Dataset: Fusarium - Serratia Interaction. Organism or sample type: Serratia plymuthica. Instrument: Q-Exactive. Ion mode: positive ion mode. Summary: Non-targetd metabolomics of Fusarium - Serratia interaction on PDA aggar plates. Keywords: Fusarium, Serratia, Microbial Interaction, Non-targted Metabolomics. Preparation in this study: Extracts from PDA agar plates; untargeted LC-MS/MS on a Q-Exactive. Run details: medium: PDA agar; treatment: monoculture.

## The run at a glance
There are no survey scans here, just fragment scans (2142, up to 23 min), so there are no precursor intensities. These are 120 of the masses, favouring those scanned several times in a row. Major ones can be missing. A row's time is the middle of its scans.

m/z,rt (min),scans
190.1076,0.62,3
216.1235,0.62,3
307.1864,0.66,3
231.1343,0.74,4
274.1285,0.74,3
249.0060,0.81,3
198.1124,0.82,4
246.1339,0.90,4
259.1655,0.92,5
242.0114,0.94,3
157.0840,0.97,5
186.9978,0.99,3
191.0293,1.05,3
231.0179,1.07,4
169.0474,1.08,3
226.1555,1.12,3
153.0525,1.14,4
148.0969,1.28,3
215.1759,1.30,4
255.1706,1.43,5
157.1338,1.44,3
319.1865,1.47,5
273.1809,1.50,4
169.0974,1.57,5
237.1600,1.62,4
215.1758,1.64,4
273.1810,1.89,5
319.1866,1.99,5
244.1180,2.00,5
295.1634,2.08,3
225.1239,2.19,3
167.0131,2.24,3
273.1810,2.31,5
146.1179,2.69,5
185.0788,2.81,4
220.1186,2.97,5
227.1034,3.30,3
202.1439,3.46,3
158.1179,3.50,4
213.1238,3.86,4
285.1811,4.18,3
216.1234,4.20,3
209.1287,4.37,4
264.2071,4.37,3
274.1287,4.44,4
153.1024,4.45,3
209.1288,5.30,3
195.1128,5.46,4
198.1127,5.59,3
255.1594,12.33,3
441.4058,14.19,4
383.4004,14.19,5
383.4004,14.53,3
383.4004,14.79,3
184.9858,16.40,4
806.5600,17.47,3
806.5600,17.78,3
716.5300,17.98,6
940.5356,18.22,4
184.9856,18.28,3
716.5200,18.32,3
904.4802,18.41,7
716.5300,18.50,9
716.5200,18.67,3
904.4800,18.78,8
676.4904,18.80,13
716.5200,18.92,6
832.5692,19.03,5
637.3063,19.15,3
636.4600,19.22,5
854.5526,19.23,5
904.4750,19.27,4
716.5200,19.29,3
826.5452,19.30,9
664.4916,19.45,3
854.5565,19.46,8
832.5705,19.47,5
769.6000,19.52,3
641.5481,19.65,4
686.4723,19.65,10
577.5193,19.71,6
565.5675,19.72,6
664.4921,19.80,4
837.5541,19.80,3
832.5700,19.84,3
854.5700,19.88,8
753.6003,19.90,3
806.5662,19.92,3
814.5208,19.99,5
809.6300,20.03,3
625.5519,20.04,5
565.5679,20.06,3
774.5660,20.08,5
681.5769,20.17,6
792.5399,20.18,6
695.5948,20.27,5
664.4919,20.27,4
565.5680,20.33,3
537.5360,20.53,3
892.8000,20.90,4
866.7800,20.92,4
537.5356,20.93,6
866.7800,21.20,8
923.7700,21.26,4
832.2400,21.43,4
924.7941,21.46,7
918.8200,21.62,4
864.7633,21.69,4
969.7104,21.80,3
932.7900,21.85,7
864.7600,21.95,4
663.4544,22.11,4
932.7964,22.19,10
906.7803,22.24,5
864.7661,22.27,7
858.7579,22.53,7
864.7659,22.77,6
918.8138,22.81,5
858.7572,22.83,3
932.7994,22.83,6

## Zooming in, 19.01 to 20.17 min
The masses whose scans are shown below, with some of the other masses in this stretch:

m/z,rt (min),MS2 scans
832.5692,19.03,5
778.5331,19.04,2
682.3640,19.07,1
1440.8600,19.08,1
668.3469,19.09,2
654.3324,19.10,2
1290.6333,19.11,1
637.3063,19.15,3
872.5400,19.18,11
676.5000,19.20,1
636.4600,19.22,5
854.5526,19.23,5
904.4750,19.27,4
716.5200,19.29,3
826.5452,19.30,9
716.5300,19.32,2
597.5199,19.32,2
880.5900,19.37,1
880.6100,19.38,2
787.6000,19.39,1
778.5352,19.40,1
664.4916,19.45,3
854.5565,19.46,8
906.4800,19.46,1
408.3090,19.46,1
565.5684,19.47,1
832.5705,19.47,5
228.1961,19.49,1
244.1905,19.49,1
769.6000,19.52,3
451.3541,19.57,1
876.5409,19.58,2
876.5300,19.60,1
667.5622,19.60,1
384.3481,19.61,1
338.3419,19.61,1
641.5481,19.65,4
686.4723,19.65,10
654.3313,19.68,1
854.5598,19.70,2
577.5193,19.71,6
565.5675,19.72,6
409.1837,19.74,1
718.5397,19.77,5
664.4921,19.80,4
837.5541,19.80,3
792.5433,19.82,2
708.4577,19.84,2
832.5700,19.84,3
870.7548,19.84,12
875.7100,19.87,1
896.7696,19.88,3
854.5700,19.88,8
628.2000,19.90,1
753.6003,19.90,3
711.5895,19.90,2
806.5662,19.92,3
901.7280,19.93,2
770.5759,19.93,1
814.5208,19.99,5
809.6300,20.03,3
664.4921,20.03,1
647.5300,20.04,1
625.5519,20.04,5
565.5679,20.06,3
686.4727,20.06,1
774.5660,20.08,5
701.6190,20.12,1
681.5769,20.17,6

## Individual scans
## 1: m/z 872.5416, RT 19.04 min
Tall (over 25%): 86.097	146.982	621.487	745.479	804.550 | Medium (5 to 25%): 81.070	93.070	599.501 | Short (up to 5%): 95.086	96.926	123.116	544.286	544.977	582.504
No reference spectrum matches. Formula: undetermined. By mass alone: 93.070 C7H9+, 86.097 C5H12N+, 81.070 C6H9+. Commonly read as 86.097 (leucine or isoleucine immonium), though other structures fit.

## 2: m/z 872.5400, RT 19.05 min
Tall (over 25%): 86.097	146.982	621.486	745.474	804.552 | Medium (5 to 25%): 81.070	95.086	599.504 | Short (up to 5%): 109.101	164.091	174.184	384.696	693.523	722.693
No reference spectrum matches. Formula: undetermined. By mass alone: 95.086 C7H11+, 86.097 C5H12N+, 81.070 C6H9+. Commonly read as 86.097 (leucine or isoleucine immonium), though other structures fit.

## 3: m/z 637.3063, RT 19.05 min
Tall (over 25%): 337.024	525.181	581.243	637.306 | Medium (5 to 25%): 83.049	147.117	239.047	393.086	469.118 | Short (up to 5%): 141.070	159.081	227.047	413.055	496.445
[M+H]+ of C33H50O8P2; best candidate, uncertain: CC(C)(C)c1ccc(OP2(=O)OCC3(CO2)COP(=O)(Oc2ccc(C(C)(C)C)cc2C(C)(C)C)OC3)c(C(C)(C)C)c1.
Annotated peaks: 637.306 = C33H51O8P2+ precursor | 581.243 = C29H43O8P2+ (loss of C4H8) | 525.181 = C25H35O8P2+ | 469.118 = C21H27O8P2+ | 413.055 = C17H19O8P2+ | 393.086 = C15H23O8P2+ | 337.024 = C11H15O8P2+ | 239.047 = C11H12O4P+ | 147.117 = C11H15+ | 83.049 = C5H7O+
Chance of each structure for C33H50O8P2 [M+H]+: CC(C)(C)c1ccc(OP2(=O)OCC3(CO2)COP(=O)(Oc2ccc(C(C)(C)C)cc2C(C)(C)C)OC3)c(C(C)(C)C)c1 65% | something else 35%

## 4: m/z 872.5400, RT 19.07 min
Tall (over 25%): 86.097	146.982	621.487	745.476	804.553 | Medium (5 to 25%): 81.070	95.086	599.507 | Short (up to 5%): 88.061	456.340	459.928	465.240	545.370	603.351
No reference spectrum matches. Formula: undetermined. By mass alone: 95.086 C7H11+, 86.097 C5H12N+, 81.070 C6H9+. Commonly read as 86.097 (leucine or isoleucine immonium), though other structures fit.

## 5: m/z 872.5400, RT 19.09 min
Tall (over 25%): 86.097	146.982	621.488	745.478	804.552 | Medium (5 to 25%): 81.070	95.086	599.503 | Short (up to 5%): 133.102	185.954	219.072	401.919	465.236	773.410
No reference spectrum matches. Formula: undetermined. By mass alone: 95.086 C7H11+, 86.097 C5H12N+, 81.070 C6H9+. Commonly read as 86.097 (leucine or isoleucine immonium), though other structures fit.

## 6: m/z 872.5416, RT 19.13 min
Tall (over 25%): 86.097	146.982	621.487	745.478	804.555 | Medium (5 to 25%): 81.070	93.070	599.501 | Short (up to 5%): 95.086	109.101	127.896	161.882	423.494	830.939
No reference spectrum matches. Formula: undetermined. By mass alone: 93.070 C7H9+, 86.097 C5H12N+, 81.070 C6H9+. Commonly read as 86.097 (leucine or isoleucine immonium), though other structures fit.

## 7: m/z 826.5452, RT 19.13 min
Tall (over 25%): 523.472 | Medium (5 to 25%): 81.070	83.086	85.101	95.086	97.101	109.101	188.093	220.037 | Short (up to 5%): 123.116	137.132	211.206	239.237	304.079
[M+NH4]+ of C41H77O13P; a weak lead is CCCCCCCCCCCCCC(=O)OCC(COP(=O)(O)OCC(COC(=O)CCO)OC(=O)CCC)OC(=O)CCCCCCCCCCCCC or something close to it.
Annotated peaks: 523.472 = C33H63O4+ | 239.237 = C16H31O+ | 220.037 = C7H11NO5P+ | 211.206 = C14H27O+ | 188.093 = C8H14NO4+ | 137.132 = C10H17+ | 123.116 = C9H15+ | 109.101 = C8H13+ | 97.101 = C7H13+ | 95.086 = C7H11+ | 85.101 = C6H13+ | 83.086 = C6H11+ | 81.070 = C6H9+

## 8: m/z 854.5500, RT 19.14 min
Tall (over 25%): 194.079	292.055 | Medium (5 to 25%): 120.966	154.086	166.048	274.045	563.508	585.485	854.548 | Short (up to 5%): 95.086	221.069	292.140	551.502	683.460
Ion formula probably C44H82NNaO11P+.
Annotated peaks: 854.548 = C44H82NNaO11P+ precursor | 292.055 = C8H16NNaO7P+ | 274.045 = C8H14NNaO6P+ | 194.079 = C8H13NNaO3+ | 166.048 = C6H9NNaO3+ | 154.086 = C8H12NO2+

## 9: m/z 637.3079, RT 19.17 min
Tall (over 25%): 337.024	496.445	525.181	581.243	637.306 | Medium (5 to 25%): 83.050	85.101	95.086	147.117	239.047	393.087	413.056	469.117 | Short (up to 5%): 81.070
[M+H]+ of C33H50O8P2; best candidate, uncertain: CC(C)(C)c1ccc(OP2(=O)OCC3(CO2)COP(=O)(Oc2ccc(C(C)(C)C)cc2C(C)(C)C)OC3)c(C(C)(C)C)c1.
Annotated peaks: 637.306 = C33H51O8P2+ precursor | 581.243 = C29H43O8P2+ (loss of C4H8) | 525.181 = C25H35O8P2+ | 469.117 = C21H27O8P2+ | 413.056 = C17H19O8P2+ | 393.087 = C15H23O8P2+ | 337.024 = C11H15O8P2+ | 239.047 = C11H12O4P+ | 147.117 = C11H15+ | 95.086 = C7H11+ | 85.101 = C6H13+ | 83.050 = C5H7O+
Chance of each structure for C33H50O8P2 [M+H]+: CC(C)(C)c1ccc(OP2(=O)OCC3(CO2)COP(=O)(Oc2ccc(C(C)(C)C)cc2C(C)(C)C)OC3)c(C(C)(C)C)c1 62% | something else 38%

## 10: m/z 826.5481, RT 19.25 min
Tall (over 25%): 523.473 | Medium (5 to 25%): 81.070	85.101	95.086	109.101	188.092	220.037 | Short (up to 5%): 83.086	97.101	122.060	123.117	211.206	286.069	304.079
[M+NH4]+ of C41H77O13P; a weak lead is CCCCCCCCCCCCCC(=O)OCC(COP(=O)(O)OCC(COC(=O)CCO)OC(=O)CCC)OC(=O)CCCCCCCCCCCCC or something close to it.
Annotated peaks: 523.473 = C33H63O4+ | 220.037 = C7H11NO5P+ | 188.092 = C8H14NO4+ | 123.117 = C9H15+ | 109.101 = C8H13+ | 97.101 = C7H13+ | 95.086 = C7H11+ | 85.101 = C6H13+ | 83.086 = C6H11+ | 81.070 = C6H9+

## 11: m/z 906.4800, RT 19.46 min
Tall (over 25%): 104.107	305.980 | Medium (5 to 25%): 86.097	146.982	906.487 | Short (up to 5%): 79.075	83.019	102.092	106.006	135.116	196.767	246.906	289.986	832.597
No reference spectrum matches. Formula: undetermined. By mass alone: 104.107 C5H14NO+, 86.097 C5H12N+. Commonly read as 104.107 (choline), though other structures fit.

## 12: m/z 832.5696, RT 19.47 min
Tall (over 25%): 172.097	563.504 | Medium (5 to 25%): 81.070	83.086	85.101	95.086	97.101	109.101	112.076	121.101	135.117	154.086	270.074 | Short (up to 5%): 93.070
Ion formula probably C44H83NO11P+.
Annotated peaks: 563.504 = C36H67O4+ | 270.074 = C8H17NO7P+ | 172.097 = C8H14NO3+ | 154.086 = C8H12NO2+ | 135.117 = C10H15+ | 121.101 = C9H13+ | 112.076 = C6H10NO+ | 109.101 = C8H13+ | 97.101 = C7H13+ | 95.086 = C7H11+ | 93.070 = C7H9+ | 85.101 = C6H13+ | 83.086 = C6H11+ | 81.070 = C6H9+

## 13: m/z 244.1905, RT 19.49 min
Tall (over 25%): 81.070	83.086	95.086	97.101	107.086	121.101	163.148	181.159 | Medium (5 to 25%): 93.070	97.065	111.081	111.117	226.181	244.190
Ion formula C13H26NO3+; adduct and structure open.
Annotated peaks: 244.190 = C13H26NO3+ precursor | 226.181 = C13H24NO2+ (loss of H2O) | 181.159 = C12H21O+ (loss of CH5NO2) | 163.148 = C12H19+ | 121.101 = C9H13+ | 111.117 = C8H15+ | 111.081 = C7H11O+ | 107.086 = C8H11+ | 97.101 = C7H13+ | 97.065 = C6H9O+ | 95.086 = C7H11+ | 93.070 = C7H9+ | 83.086 = C6H11+ | 81.070 = C6H9+

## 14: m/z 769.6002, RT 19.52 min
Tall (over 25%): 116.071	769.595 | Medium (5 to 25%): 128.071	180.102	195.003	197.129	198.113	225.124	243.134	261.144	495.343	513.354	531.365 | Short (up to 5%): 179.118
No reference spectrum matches. Formula: undetermined. By mass alone: 116.071 C5H10NO2+.

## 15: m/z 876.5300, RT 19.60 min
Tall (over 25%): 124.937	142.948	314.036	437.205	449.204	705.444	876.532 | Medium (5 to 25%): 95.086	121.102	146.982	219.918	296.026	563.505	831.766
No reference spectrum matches. Formula: undetermined. By mass alone: 121.102 C9H13+, 95.086 C7H11+.

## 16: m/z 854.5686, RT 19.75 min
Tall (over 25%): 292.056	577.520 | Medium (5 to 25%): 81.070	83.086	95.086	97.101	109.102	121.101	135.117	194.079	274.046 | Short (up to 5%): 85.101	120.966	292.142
A weak lead: PI 34:2, C43H79O13P, [M+NH4]+. The selected precursor is its M+2 isotope peak.

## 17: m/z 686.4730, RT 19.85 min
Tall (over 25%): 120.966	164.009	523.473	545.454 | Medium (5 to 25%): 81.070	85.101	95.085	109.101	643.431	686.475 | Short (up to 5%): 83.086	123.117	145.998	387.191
C35H70NNaO8P+; most likely C35H70NO8P as [M+Na]+. No structure assigned.
Annotated peaks: 686.475 = C35H70NNaO8P+ precursor | 643.431 = C33H65NaO8P+ (loss of C2H5N) | 545.454 = C33H62NaO4+ | 387.191 = C17H33NaO6P+ | 164.009 = C2H8NNaO4P+ | 123.117 = C9H15+ | 109.101 = C8H13+ | 95.085 = C7H11+ | 85.101 = C6H13+ | 83.086 = C6H11+ | 81.070 = C6H9+

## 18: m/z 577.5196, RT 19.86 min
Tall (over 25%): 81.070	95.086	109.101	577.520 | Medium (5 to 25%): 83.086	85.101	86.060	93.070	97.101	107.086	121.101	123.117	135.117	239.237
Ion formula C37H69O4+; adduct and structure open. Class: Glycerolipids.
Annotated peaks: 577.520 = C37H69O4+ precursor | 239.237 = C16H31O+ | 135.117 = C10H15+ | 123.117 = C9H15+ | 121.101 = C9H13+ | 109.101 = C8H13+ | 107.086 = C8H11+ | 97.101 = C7H13+ | 95.086 = C7H11+ | 93.070 = C7H9+ | 85.101 = C6H13+ | 83.086 = C6H11+ | 81.070 = C6H9+

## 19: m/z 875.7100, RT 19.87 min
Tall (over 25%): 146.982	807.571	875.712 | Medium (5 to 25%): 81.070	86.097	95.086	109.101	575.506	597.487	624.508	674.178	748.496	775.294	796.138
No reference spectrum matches. Formula: undetermined. By mass alone: 109.101 C8H13+, 95.086 C7H11+, 86.097 C5H12N+, 81.070 C6H9+. Commonly read as 86.097 (leucine or isoleucine immonium), though other structures fit.

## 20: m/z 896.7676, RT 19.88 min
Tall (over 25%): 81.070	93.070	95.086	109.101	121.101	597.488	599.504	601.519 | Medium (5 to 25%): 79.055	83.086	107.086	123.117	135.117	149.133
[M+NH4]+ of TG 54:6, C57H98O6 (rule-based lipid annotation).
Annotated peaks: 601.519 = C39H69O4+ | 599.504 = C39H67O4+ | 597.488 = C39H65O4+ | 149.133 = C11H17+ | 135.117 = C10H15+ | 123.117 = C9H15+ | 121.101 = C9H13+ | 109.101 = C8H13+ | 107.086 = C8H11+ | 95.086 = C7H11+ | 93.070 = C7H9+ | 83.086 = C6H11+ | 81.070 = C6H9+ | 79.055 = C6H7+

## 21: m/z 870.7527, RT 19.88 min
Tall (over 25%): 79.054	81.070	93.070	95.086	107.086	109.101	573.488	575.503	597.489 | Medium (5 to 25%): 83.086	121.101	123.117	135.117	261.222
[M+NH4]+ of TG 52:5, C55H96O6 (rule-based lipid annotation).
Annotated peaks: 597.489 = C39H65O4+ | 575.503 = C37H67O4+ | 573.488 = C37H65O4+ | 261.222 = C18H29O+ | 135.117 = C10H15+ | 123.117 = C9H15+ | 121.101 = C9H13+ | 109.101 = C8H13+ | 107.086 = C8H11+ | 95.086 = C7H11+ | 93.070 = C7H9+ | 83.086 = C6H11+ | 81.070 = C6H9+ | 79.054 = C6H7+

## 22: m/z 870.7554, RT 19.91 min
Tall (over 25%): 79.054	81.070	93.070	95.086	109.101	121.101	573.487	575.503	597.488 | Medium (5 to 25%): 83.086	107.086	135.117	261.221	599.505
triacylglycerol; TG 52:5; C55H96O6; [M+NH4]+.
Annotated peaks: 599.505 = C39H67O4+ | 597.488 = C39H65O4+ | 575.503 = C37H67O4+ | 573.487 = C37H65O4+ | 261.221 = C18H29O+ | 135.117 = C10H15+ | 121.101 = C9H13+ | 109.101 = C8H13+ | 107.086 = C8H11+ | 95.086 = C7H11+ | 93.070 = C7H9+ | 83.086 = C6H11+ | 81.070 = C6H9+ | 79.054 = C6H7+

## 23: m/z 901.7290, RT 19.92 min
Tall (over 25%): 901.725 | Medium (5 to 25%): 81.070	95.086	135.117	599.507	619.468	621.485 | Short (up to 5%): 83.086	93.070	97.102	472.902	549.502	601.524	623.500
Ion formula probably C57H98NaO6+.
Annotated peaks: 901.725 = C57H98NaO6+ precursor | 619.468 = C39H64NaO4+ | 599.507 = C39H67O4+ | 135.117 = C10H15+ | 97.102 = C7H13+ | 95.086 = C7H11+ | 93.070 = C7H9+ | 83.086 = C6H11+ | 81.070 = C6H9+

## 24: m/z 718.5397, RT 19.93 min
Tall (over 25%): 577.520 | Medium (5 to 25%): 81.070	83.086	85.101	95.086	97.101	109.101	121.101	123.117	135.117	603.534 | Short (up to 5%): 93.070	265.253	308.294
[M+H]+ of PE 34:1, C39H76NO8P (rule-based lipid annotation). Only the total of carbons and double bonds is known.
Annotated peaks: 577.520 = C37H69O4+ | 308.294 = C20H38NO+ | 265.253 = C18H33O+ | 135.117 = C10H15+ | 123.117 = C9H15+ | 121.101 = C9H13+ | 109.101 = C8H13+ | 97.101 = C7H13+ | 95.086 = C7H11+ | 85.101 = C6H13+ | 83.086 = C6H11+ | 81.070 = C6H9+

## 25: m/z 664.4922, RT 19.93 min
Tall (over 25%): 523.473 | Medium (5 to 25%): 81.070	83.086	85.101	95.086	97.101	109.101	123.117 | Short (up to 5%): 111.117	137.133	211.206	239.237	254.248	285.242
Lipid: PE 30:0 (C35H70NO8P, [M+H]+).
Annotated peaks: 523.473 = C33H63O4+ | 254.248 = C16H32NO+ | 211.206 = C14H27O+ | 123.117 = C9H15+ | 109.101 = C8H13+ | 97.101 = C7H13+ | 95.086 = C7H11+ | 85.101 = C6H13+ | 83.086 = C6H11+ | 81.070 = C6H9+

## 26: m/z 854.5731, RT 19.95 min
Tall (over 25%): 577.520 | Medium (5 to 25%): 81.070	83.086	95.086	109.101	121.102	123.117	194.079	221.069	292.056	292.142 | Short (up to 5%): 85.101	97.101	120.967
Lipid: PI 34:1 (C43H81O13P, [M+NH4]+).
Annotated peaks: 577.520 = C37H69O4+ | 123.117 = C9H15+ | 121.102 = C9H13+ | 109.101 = C8H13+ | 97.101 = C7H13+ | 95.086 = C7H11+ | 85.101 = C6H13+ | 83.086 = C6H11+ | 81.070 = C6H9+

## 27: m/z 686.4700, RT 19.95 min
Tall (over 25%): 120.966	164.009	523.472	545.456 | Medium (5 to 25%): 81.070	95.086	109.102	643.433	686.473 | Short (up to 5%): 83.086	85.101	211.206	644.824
C35H70NNaO8P+; most likely C35H70NO8P as [M+Na]+. No structure assigned. Class: Glycerophospholipids.
Annotated peaks: 686.473 = C35H70NNaO8P+ precursor | 643.433 = C33H65NaO8P+ (loss of C2H5N) | 545.456 = C33H62NaO4+ | 164.009 = C2H8NNaO4P+ | 109.102 = C8H13+ | 95.086 = C7H11+ | 81.070 = C6H9+

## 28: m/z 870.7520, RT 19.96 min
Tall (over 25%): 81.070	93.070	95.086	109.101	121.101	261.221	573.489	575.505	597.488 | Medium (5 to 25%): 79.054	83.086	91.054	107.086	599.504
Lipid: TG 52:5 (C55H96O6, [M+NH4]+). Only the total of carbons and double bonds is known.
Annotated peaks: 599.504 = C39H67O4+ | 597.488 = C39H65O4+ | 575.505 = C37H67O4+ | 573.489 = C37H65O4+ | 261.221 = C18H29O+ | 121.101 = C9H13+ | 109.101 = C8H13+ | 107.086 = C8H11+ | 95.086 = C7H11+ | 93.070 = C7H9+ | 91.054 = C7H7+ | 83.086 = C6H11+ | 81.070 = C6H9+ | 79.054 = C6H7+

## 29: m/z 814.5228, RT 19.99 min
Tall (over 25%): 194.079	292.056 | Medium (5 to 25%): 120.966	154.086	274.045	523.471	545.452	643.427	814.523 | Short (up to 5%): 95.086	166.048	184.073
[M+Na]+ of C41H78NO11P; a weak lead is CCCCCCCCCCCCCCCC(=O)OCC(COP(=O)(O)OCCNC(=O)CCC(=O)O)OC(=O)CCCCCCCCCCCCCCC or something close to it. Class: Glycerophospholipids.
Annotated peaks: 814.523 = C41H78NNaO11P+ precursor | 292.056 = C8H16NNaO7P+ | 274.045 = C8H14NNaO6P+ | 194.079 = C8H13NNaO3+ | 154.086 = C8H12NO2+

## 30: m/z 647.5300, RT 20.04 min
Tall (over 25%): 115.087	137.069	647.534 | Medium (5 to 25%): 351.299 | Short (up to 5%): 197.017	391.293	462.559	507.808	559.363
[M+Na]+ of C37H72N2O5; a weak lead is CCCCCCCCCCCCCCCC(=O)OC(CCCCCCCCCCCCC)CC(=O)NC(CCCN)C(=O)O or something close to it. Class: Carboxylic acids and derivatives. Another ion of the same compound would help confirm this.
Annotated peaks: 647.534 = C37H72N2NaO5+ precursor | 391.293 = C21H40N2NaO3+ | 137.069 = C5H10N2NaO+ | 115.087 = C5H11N2O+

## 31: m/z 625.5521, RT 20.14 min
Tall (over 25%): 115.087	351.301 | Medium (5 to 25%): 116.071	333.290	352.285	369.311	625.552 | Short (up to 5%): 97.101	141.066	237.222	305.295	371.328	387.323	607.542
Elutes with scan 30, and the two masses fit one molecule, C37H72N2O5, as [M+Na]+ there and [M+H]+ here. [M+H]+ of C37H72N2O5; a weak lead is CCCCCCCCCCCCCCCC(=O)OC(CCCCCCCCCCCCC)CC(=O)NC(CCCN)C(=O)O or something close to it.
Annotated peaks: 625.552 = C37H73N2O5+ precursor | 369.311 = C21H41N2O3+ | 352.285 = C21H38NO3+ | 351.301 = C21H39N2O2+ | 333.290 = C21H37N2O+ | 237.222 = C16H29O+ | 116.071 = C5H10NO2+ | 115.087 = C5H11N2O+
Chance of each structure for C37H72N2O5 [M+H]+: CCCCCCCCCCCCCCCC(=O)OC(CCCCCCCCCCCCC)CC(=O)NC(CCCN)C(=O)O 42% | CCCCCCCCCCCCCCCC(=O)OC(CCCCCCCC)CCCCCCC(=O)NC(CCCN)C(=O)O 4% | something else 54%

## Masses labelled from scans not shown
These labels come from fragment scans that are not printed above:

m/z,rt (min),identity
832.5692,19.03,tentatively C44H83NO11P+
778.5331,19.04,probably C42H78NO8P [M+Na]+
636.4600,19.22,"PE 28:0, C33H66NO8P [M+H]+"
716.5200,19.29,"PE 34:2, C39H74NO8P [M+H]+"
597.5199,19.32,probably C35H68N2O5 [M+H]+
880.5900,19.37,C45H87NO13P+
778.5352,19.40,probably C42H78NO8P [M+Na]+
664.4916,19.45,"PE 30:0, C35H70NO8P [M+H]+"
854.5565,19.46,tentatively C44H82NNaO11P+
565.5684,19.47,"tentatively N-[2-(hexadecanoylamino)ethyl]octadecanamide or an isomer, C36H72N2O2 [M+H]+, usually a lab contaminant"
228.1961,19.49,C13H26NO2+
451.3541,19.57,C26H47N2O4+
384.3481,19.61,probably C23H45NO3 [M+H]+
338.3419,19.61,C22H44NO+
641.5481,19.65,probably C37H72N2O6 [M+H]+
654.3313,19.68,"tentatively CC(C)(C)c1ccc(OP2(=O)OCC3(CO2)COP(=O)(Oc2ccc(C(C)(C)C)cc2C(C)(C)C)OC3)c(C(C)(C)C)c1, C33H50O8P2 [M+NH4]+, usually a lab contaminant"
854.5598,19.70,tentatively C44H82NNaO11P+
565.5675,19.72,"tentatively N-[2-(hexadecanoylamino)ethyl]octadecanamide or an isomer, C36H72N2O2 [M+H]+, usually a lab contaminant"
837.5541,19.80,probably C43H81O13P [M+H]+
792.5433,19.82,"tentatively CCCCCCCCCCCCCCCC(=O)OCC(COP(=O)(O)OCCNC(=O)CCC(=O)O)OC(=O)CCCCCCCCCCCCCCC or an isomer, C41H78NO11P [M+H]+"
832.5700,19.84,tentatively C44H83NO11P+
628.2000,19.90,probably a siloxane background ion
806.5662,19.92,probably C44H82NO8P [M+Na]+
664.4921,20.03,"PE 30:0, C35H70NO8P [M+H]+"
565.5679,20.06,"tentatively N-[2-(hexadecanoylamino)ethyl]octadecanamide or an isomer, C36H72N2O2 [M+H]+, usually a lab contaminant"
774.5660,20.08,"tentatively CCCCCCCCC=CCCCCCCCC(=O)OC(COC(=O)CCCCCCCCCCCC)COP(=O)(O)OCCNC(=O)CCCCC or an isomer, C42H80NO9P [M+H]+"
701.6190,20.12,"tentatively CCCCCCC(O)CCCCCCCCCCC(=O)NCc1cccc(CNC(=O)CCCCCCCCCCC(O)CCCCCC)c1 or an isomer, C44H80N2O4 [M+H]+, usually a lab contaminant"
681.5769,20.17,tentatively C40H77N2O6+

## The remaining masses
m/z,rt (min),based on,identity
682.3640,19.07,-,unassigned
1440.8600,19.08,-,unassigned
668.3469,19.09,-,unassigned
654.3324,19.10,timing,"probably [M+NH4]+ of the molecule that gives 637.3063 (C33H50O8P2), usually a lab contaminant"
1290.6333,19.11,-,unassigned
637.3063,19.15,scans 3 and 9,"tentatively CC(C)(C)c1ccc(OP2(=O)OCC3(CO2)COP(=O)(Oc2ccc(C(C)(C)C)cc2C(C)(C)C)OC3)c(C(C)(C)C)c1, C33H50O8P2 [M+H]+, usually a lab contaminant"
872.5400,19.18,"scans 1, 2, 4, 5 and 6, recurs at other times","unassigned (perhaps background, or a peak's tail)"
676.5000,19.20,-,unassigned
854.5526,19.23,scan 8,tentatively C44H82NNaO11P+
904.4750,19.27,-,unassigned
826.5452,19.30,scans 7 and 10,"tentatively CCCCCCCCCCCCCC(=O)OCC(COP(=O)(O)OCC(COC(=O)CCO)OC(=O)CCC)OC(=O)CCCCCCCCCCCCC or an isomer, C41H77O13P [M+NH4]+"
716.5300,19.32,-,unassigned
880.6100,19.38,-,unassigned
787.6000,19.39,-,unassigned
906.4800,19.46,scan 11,unassigned
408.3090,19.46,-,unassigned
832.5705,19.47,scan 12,tentatively C44H83NO11P+
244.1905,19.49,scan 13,C13H26NO3+
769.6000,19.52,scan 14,unassigned
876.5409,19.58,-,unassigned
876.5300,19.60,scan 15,unassigned
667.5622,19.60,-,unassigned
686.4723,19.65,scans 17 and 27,probably C35H70NO8P [M+Na]+
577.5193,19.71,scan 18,C37H69O4+
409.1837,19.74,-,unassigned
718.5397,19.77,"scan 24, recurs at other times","PE 34:1, C39H76NO8P [M+H]+ (perhaps background, or a peak's tail)"
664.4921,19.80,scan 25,"PE 30:0, C35H70NO8P [M+H]+"
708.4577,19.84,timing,probably [M+2Na-H]+ of the molecule that gives 664.4921 (PE 30:0)
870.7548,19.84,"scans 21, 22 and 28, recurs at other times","TG 52:5, C55H96O6 [M+NH4]+ (perhaps background, or a peak's tail)"
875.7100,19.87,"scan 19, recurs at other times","unassigned (perhaps background, or a peak's tail)"
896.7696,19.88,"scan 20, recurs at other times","TG 54:6, C57H98O6 [M+NH4]+ (perhaps background, or a peak's tail)"
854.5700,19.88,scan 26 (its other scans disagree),"PI 34:1, C43H81O13P [M+NH4]+"
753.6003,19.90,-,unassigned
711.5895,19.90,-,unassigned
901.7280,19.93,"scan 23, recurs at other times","tentatively C57H98NaO6+ (perhaps background, or a peak's tail)"
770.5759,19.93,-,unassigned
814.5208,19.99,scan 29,"tentatively CCCCCCCCCCCCCCCC(=O)OCC(COP(=O)(O)OCCNC(=O)CCC(=O)O)OC(=O)CCCCCCCCCCCCCCC or an isomer, C41H78NO11P [M+Na]+"
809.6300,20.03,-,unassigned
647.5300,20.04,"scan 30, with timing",probably [M+Na]+ of the molecule that gives 625.5519 (C37H72N2O5)
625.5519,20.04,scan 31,"tentatively CCCCCCCCCCCCCCCC(=O)OC(CCCCCCCCCCCCC)CC(=O)NC(CCCN)C(=O)O or an isomer, C37H72N2O5 [M+H]+"
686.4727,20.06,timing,probably [M+Na]+ of the molecule that gives 664.4921 (PE 30:0)

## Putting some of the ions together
- At 19.15 min, 2 masses probably come from one molecule, tentatively CC(C)(C)c1ccc(OP2(=O)OCC3(CO2)COP(=O)(Oc2ccc(C(C)(C)C)cc2C(C)(C)C)OC3)c(C(C)(C)C)c1 (C33H50O8P2), usually a lab contaminant: 637.3063 [M+H]+ and 654.3324 [M+NH4]+.
- At 19.80 min, 2 masses probably come from one molecule, PE 30:0 (C35H70NO8P): 664.4921 [M+H]+ and 708.4577 [M+2Na-H]+.
- At 20.03 min, 2 masses probably come from one molecule, PE 30:0 (C35H70NO8P): 664.4921 [M+H]+ and 686.4727 [M+Na]+.
- At 20.04 min, 2 masses probably come from one molecule, tentatively CCCCCCCCCCCCCCCC(=O)OC(CCCCCCCCCCCCC)CC(=O)NC(CCCN)C(=O)O or an isomer (C37H72N2O5): 625.5519 [M+H]+ and 647.5300 [M+Na]+.